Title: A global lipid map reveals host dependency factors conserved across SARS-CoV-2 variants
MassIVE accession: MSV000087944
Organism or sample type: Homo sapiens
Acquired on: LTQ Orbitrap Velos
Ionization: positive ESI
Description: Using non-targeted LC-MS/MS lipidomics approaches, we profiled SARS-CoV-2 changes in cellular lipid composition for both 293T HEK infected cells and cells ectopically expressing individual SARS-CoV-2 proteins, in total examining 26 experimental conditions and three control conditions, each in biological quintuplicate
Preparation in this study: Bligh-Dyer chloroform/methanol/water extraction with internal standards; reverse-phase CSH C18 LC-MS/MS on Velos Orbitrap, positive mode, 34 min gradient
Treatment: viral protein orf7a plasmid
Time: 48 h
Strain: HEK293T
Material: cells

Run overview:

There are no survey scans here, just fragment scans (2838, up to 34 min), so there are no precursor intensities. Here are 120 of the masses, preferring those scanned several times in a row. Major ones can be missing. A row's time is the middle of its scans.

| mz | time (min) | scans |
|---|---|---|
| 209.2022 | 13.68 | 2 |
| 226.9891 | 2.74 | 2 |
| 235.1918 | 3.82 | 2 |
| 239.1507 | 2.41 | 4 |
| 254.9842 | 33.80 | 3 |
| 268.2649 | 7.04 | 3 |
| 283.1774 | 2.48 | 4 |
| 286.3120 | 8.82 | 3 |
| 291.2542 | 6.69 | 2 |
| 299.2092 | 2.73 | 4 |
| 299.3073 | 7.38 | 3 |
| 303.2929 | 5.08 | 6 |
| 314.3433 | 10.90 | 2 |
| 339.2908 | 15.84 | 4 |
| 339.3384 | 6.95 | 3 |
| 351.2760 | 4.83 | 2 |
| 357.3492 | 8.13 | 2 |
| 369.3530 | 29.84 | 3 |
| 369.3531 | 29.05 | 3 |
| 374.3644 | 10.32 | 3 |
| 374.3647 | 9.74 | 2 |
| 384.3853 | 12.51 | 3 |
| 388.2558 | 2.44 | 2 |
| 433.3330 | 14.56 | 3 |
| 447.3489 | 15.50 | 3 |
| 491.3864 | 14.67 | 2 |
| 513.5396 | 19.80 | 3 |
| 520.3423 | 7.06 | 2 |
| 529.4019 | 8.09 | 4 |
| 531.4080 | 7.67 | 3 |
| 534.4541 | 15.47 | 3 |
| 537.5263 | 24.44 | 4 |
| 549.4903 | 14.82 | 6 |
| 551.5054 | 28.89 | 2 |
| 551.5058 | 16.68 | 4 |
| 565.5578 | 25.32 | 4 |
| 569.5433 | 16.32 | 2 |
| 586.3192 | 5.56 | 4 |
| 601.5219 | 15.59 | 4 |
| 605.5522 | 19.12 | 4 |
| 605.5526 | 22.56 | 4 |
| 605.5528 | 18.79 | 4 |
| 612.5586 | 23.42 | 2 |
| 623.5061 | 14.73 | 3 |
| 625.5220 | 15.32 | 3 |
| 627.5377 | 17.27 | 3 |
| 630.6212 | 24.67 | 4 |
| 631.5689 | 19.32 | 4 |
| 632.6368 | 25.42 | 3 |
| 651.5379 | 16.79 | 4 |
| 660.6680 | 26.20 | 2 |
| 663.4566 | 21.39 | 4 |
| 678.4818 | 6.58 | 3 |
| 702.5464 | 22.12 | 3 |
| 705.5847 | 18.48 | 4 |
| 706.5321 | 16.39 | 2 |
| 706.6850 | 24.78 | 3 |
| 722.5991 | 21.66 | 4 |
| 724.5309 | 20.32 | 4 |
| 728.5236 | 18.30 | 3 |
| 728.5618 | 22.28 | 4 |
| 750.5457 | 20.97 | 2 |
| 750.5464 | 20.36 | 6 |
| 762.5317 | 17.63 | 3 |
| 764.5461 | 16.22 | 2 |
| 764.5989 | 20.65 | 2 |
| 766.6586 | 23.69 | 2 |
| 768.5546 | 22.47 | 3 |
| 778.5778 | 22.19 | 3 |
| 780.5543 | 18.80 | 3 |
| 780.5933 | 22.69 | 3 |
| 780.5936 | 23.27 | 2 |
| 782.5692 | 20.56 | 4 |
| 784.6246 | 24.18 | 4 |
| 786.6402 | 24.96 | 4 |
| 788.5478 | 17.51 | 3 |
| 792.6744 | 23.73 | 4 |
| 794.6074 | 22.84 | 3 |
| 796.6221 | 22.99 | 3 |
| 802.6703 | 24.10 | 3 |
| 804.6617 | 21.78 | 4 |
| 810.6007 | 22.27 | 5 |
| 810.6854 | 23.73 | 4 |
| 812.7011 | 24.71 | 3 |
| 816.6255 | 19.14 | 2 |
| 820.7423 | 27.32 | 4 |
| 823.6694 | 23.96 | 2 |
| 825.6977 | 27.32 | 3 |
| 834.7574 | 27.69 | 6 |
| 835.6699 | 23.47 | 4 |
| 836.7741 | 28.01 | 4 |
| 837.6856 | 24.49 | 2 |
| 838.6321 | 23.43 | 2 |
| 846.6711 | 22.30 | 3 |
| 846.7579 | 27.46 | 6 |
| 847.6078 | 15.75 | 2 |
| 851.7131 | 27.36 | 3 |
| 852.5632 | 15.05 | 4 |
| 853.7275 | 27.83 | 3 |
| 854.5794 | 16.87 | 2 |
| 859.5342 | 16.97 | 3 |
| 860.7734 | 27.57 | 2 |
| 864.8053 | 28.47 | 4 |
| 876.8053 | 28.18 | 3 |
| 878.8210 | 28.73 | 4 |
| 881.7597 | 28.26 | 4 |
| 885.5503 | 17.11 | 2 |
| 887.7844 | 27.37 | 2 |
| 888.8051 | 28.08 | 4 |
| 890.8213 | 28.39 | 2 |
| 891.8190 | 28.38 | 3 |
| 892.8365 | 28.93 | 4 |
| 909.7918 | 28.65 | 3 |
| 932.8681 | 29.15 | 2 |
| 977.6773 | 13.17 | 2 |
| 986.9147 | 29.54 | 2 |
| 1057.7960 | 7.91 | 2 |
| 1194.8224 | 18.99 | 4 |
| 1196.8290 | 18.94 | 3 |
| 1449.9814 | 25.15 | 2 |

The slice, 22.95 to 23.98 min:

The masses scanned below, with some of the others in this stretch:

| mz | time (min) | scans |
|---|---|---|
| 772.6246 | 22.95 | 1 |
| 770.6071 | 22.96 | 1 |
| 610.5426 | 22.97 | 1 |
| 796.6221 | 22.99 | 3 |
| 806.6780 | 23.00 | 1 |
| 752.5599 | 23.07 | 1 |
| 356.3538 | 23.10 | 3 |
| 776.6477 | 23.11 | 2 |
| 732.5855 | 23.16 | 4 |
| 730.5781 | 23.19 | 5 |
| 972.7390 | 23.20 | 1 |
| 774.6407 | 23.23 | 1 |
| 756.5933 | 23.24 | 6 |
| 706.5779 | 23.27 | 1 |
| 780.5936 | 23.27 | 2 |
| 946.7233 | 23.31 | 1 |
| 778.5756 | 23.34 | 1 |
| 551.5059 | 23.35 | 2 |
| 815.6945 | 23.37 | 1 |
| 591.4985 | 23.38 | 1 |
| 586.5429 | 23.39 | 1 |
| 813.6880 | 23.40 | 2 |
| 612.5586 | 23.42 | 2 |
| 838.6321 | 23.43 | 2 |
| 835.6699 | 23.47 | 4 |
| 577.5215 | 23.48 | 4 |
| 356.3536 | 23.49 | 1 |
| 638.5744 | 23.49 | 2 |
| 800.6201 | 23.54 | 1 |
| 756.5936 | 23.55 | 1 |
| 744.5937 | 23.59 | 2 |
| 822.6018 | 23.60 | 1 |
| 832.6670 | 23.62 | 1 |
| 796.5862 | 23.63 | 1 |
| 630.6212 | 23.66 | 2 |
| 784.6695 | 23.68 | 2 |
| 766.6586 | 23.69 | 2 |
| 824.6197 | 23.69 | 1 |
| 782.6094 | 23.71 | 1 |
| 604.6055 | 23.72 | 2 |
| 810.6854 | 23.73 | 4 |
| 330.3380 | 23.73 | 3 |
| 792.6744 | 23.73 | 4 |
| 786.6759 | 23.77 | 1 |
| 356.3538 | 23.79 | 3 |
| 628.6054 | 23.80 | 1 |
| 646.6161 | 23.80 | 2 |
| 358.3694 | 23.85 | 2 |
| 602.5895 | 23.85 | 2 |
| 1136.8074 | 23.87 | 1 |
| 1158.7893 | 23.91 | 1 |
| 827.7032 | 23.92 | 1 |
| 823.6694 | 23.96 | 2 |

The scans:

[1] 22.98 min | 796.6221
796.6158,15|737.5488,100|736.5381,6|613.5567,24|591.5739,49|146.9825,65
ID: Ion formula probably C44H88NNaO7P+.
Annotated peaks:
  m/z 146.9825 C2H5NaO4P+
  m/z 591.5739 C39H75O3+
  m/z 737.5488 C41H79NaO7P+ (C3H9N lost)
  m/z 796.6158 C44H88NNaO7P+ precursor

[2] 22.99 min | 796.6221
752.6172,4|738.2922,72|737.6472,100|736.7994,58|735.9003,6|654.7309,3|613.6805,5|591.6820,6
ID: Ion formula probably C44H88NNaO7P+. This scan alone may not settle the call. Some main peaks are unassigned, so the spectrum may be mixed.

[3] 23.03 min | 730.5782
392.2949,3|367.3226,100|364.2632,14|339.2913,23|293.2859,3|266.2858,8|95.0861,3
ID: The ion is C41H81NO7P+.
Annotated peaks:
  m/z 266.2858 C18H36N+
  m/z 339.2913 C21H39O3+
  m/z 364.2632 C18H39NO4P+
  m/z 367.3226 C23H43O3+

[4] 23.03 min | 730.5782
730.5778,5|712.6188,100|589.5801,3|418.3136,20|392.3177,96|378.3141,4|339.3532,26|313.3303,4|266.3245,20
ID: Ion formula probably C41H81NO7P+. This scan alone may not settle the call. Some main peaks are unassigned, so the spectrum may be mixed.

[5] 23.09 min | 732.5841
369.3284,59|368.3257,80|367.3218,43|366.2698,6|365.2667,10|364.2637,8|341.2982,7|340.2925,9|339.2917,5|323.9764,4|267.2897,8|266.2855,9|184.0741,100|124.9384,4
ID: Ion formula probably C41H81NO7P+. The selected precursor is its M+2 isotope peak.

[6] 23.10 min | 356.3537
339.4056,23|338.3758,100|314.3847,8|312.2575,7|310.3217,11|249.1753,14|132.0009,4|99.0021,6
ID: Ion formula probably C22H46NO2+. Some main peaks are unassigned, so the spectrum may be mixed.

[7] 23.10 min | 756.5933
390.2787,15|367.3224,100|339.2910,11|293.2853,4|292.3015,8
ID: The ion is C43H83NO7P+. Likely class: Glycerophospholipids.
Annotated peaks:
  m/z 292.3015 C20H38N+
  m/z 339.2910 C21H39O3+
  m/z 367.3224 C23H43O3+
  m/z 390.2787 C20H41NO4P+

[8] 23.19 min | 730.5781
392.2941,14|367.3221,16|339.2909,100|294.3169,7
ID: The ion is C41H81NO7P+. Likely class: Glycerophospholipids.
Annotated peaks:
  m/z 294.3169 C20H40N+
  m/z 339.2909 C21H39O3+
  m/z 367.3221 C23H43O3+
  m/z 392.2941 C20H43NO4P+

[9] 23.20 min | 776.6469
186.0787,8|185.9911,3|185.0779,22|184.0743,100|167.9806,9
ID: Probably PC O-36:1, C44H88NO7P, as [M+H]+. The selected precursor is its M+2 isotope peak.

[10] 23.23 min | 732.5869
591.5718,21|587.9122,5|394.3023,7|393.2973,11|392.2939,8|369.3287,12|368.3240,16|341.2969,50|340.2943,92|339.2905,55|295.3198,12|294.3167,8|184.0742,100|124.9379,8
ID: Ion formula probably C41H81NO7P+. The selected precursor is its M+2 isotope peak.

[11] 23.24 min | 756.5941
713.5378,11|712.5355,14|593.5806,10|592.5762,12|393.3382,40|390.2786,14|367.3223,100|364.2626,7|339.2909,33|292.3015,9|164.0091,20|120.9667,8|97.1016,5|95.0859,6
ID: The ion is C43H83NO7P+.
Annotated peaks:
  m/z 95.0859 C7H11+
  m/z 97.1016 C7H13+
  m/z 292.3015 C20H38N+
  m/z 339.2909 C21H39O3+
  m/z 364.2626 C18H39NO4P+
  m/z 367.3223 C23H43O3+
  m/z 390.2786 C20H41NO4P+
  m/z 393.3382 C25H45O3+
  m/z 713.5378 C40H76NO7P+•

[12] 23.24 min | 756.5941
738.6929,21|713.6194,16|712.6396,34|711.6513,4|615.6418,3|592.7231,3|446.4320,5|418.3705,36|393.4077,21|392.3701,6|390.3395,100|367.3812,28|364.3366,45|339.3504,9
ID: Probably PE O-38:3, C43H82NO7P, as [M+H]+. This scan alone may not settle the call.
Annotated peaks:
  m/z 390.3395 C25H44NO2+
  m/z 418.3705 C27H48NO2+

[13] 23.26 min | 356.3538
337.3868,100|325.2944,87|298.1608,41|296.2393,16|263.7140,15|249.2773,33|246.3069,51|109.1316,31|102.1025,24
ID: Ion formula probably C22H46NO2+.

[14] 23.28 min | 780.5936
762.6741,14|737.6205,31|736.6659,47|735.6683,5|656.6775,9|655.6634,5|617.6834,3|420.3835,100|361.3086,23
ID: Ion formula probably C45H83NO7P+.

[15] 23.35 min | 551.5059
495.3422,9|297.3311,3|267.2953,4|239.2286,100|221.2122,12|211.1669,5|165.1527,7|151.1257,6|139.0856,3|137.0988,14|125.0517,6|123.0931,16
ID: The ion is C35H67O4+. This scan alone may not settle the call. Some main peaks are unassigned, so the spectrum may be mixed.

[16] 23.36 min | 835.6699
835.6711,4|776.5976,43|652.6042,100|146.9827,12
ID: Lipid SM 42:2;O2 (C47H93N2O6P, [M+Na]+); chains and positions are not fixed.
Annotated peaks:
  m/z 146.9827 C2H5NaO4P+
  m/z 776.5976 C44H84NNaO6P+ (C3H9N lost)
  m/z 835.6711 C47H93N2NaO6P+ precursor

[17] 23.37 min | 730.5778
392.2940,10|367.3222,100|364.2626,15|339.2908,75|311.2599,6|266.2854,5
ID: The ion is C41H81NO7P+.
Annotated peaks:
  m/z 266.2854 C18H36N+
  m/z 311.2599 C19H35O3+
  m/z 339.2908 C21H39O3+
  m/z 364.2626 C18H39NO4P+
  m/z 367.3222 C23H43O3+
  m/z 392.2940 C20H43NO4P+

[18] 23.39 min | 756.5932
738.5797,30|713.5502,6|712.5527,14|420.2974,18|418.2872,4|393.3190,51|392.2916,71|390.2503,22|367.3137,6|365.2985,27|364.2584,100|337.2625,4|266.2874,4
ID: Ion formula probably C43H83NO7P+.

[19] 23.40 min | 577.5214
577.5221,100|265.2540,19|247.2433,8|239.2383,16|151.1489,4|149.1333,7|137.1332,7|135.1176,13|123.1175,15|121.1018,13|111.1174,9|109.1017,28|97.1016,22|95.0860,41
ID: The ion is C37H69O4+. Likely class: Glycerolipids.
Annotated peaks:
  m/z 95.0860 C7H11+
  m/z 97.1016 C7H13+
  m/z 109.1017 C8H13+
  m/z 111.1174 C8H15+
  m/z 121.1018 C9H13+
  m/z 123.1175 C9H15+
  m/z 135.1176 C10H15+
  m/z 137.1332 C10H17+
  m/z 149.1333 C11H17+
  m/z 151.1489 C11H19+
  m/z 239.2383 C16H31O+
  m/z 247.2433 C18H31+
  m/z 265.2540 C18H33O+
  m/z 577.5221 C37H69O4+ precursor

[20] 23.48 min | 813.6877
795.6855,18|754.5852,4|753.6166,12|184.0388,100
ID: Comes out with scan 16, and together they fit one molecule, C47H93N2O6P, as [M+Na]+ there and [M+H]+ here. Probably SM 42:2;O2, C47H93N2O6P, as [M+H]+. This scan alone may not settle the call.
Annotated peaks:
  m/z 184.0388 C4H11NO5P+

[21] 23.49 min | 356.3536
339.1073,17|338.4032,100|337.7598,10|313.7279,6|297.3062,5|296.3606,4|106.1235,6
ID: Ion formula probably C22H46NO2+. Some main peaks are unassigned, so the spectrum may be mixed.

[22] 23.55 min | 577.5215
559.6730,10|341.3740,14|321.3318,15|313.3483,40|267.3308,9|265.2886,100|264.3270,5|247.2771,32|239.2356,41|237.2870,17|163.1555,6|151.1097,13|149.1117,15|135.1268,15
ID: Ion formula probably C37H69O4+.

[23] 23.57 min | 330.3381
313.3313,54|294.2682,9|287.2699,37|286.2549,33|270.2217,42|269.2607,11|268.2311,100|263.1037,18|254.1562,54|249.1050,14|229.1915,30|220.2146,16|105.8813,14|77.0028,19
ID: Ion formula probably C20H44NO2+. Some main peaks are unassigned, so the spectrum may be mixed.

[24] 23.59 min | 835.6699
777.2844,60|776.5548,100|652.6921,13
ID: The ion is C47H93N2NaO6P+. This scan alone may not settle the call. Some main peaks are unassigned, so the spectrum may be mixed.

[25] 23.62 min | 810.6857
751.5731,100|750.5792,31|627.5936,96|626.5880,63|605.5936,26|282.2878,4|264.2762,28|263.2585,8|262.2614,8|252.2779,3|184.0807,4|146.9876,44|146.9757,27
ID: Ion formula probably C48H92NO8+. Some main peaks are unassigned, so the spectrum may be mixed.

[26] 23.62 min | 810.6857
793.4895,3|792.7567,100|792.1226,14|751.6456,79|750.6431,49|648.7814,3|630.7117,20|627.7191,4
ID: Ion formula probably C48H92NO8+. This scan alone may not settle the call. Some main peaks are unassigned, so the spectrum may be mixed.

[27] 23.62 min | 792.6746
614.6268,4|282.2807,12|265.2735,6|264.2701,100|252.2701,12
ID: Probably HexCer 42:2;O2, C48H91NO8, as [M+H-H2O]+.
Annotated peaks:
  m/z 252.2701 C17H34N+
  m/z 264.2701 C18H34N+
  m/z 282.2807 C18H36NO+

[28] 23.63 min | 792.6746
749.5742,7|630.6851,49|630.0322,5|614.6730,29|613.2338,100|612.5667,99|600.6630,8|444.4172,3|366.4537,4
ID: The ion is C48H90NO7+. This scan alone may not settle the call.

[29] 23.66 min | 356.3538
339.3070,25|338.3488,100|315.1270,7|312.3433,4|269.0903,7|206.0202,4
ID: Ion formula probably C22H46NO2+. Some main peaks are unassigned, so the spectrum may be mixed.

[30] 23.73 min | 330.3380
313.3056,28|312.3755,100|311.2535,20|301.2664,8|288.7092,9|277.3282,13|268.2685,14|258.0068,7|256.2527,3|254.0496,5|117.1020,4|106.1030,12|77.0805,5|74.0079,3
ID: Ion formula probably C20H44NO2+. Some main peaks are unassigned, so the spectrum may be mixed.

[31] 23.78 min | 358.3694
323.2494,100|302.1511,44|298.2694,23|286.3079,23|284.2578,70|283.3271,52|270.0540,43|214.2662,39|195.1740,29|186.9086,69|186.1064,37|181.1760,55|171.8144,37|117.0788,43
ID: Ion formula probably C22H48NO2+.

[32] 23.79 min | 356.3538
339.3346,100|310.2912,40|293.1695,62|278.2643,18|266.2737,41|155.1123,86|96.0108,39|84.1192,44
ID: The ion is C22H46NO2+. Some main peaks are unassigned, so the spectrum may be mixed.

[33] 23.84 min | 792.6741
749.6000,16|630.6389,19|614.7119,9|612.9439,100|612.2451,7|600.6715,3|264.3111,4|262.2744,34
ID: The ion is C48H90NO7+. This scan alone may not settle the call. Some main peaks are unassigned, so the spectrum may be mixed.

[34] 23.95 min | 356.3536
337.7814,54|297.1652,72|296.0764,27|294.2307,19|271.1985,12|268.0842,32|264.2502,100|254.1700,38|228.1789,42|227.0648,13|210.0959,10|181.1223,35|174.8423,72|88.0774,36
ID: Ion formula probably C22H46NO2+. Some main peaks are unassigned, so the spectrum may be mixed.

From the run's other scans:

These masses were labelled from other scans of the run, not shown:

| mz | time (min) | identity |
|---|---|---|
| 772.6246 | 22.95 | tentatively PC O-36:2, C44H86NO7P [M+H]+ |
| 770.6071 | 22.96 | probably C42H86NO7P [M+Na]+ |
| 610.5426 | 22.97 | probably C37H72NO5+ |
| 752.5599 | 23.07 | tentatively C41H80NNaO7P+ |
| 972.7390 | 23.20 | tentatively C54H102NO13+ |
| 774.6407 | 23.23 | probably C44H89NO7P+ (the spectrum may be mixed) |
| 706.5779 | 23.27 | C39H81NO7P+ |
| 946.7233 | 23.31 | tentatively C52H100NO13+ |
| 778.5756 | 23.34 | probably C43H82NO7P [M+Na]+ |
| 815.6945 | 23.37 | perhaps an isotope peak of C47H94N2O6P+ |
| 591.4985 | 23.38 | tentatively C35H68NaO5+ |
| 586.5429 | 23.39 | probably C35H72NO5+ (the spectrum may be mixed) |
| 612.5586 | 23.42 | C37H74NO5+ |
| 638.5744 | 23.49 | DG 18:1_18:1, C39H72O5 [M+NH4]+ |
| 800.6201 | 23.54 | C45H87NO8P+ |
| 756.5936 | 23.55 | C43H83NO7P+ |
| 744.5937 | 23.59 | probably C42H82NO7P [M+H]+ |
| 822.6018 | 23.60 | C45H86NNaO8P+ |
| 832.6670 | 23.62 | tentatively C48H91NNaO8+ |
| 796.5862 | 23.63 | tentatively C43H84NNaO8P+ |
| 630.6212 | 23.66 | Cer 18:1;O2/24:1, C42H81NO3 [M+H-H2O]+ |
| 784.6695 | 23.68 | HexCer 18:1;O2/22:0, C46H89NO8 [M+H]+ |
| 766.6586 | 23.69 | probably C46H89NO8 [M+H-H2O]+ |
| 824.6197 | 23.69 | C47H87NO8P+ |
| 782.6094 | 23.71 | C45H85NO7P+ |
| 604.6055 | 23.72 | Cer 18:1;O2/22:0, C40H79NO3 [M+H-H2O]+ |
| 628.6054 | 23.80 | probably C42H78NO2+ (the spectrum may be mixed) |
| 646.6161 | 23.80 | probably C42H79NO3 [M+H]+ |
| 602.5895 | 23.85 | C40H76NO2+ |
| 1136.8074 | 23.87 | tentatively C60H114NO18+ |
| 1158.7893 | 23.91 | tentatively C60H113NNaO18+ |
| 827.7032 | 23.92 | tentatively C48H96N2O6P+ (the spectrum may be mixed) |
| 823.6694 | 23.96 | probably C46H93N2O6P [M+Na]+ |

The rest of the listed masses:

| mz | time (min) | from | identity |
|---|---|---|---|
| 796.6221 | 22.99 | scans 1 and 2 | tentatively C44H88NNaO7P+ |
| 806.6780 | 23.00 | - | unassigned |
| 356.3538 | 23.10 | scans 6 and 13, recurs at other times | tentatively C22H46NO2+ (the spectrum may be mixed) (perhaps background, or a peak's tail) |
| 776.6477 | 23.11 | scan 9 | perhaps an isotope peak of C44H89NO7P+ |
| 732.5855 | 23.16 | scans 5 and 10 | perhaps an isotope peak of C41H81NO7P+ |
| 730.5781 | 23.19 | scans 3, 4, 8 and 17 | C41H81NO7P+ |
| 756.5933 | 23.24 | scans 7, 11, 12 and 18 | likely PE O-38:3, C43H82NO7P [M+H]+ |
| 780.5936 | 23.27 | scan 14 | tentatively C45H83NO7P+ |
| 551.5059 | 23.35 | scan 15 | probably C35H67O4+ (the spectrum may be mixed) |
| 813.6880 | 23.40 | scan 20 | likely SM 42:2;O2, C47H93N2O6P [M+H]+ |
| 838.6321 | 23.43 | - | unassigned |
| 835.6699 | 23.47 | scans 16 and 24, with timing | probably [M+Na]+ of the molecule that gives 813.6880 (likely SM 42:2;O2) |
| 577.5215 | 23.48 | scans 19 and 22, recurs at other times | C37H69O4+ (perhaps background, or a peak's tail) |
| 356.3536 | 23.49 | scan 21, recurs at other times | tentatively C22H46NO2+ (the spectrum may be mixed) (perhaps background, or a peak's tail) |
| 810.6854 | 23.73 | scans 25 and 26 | tentatively C48H92NO8+ (the spectrum may be mixed) |
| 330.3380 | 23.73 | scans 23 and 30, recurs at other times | tentatively C20H44NO2+ (the spectrum may be mixed) (perhaps background, or a peak's tail) |
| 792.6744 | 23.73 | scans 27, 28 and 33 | likely HexCer 42:2;O2, C48H91NO8 [M+H-H2O]+ |
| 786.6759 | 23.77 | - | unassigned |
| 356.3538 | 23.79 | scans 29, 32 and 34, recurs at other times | tentatively C22H46NO2+ (the spectrum may be mixed) (perhaps background, or a peak's tail) |
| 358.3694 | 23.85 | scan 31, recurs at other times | tentatively C22H48NO2+ (perhaps background, or a peak's tail) |

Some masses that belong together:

- At 23.40 min, 2 masses probably come from one molecule, likely SM 42:2;O2 (C47H93N2O6P): 813.6880 [M+H]+ and 835.6699 [M+Na]+.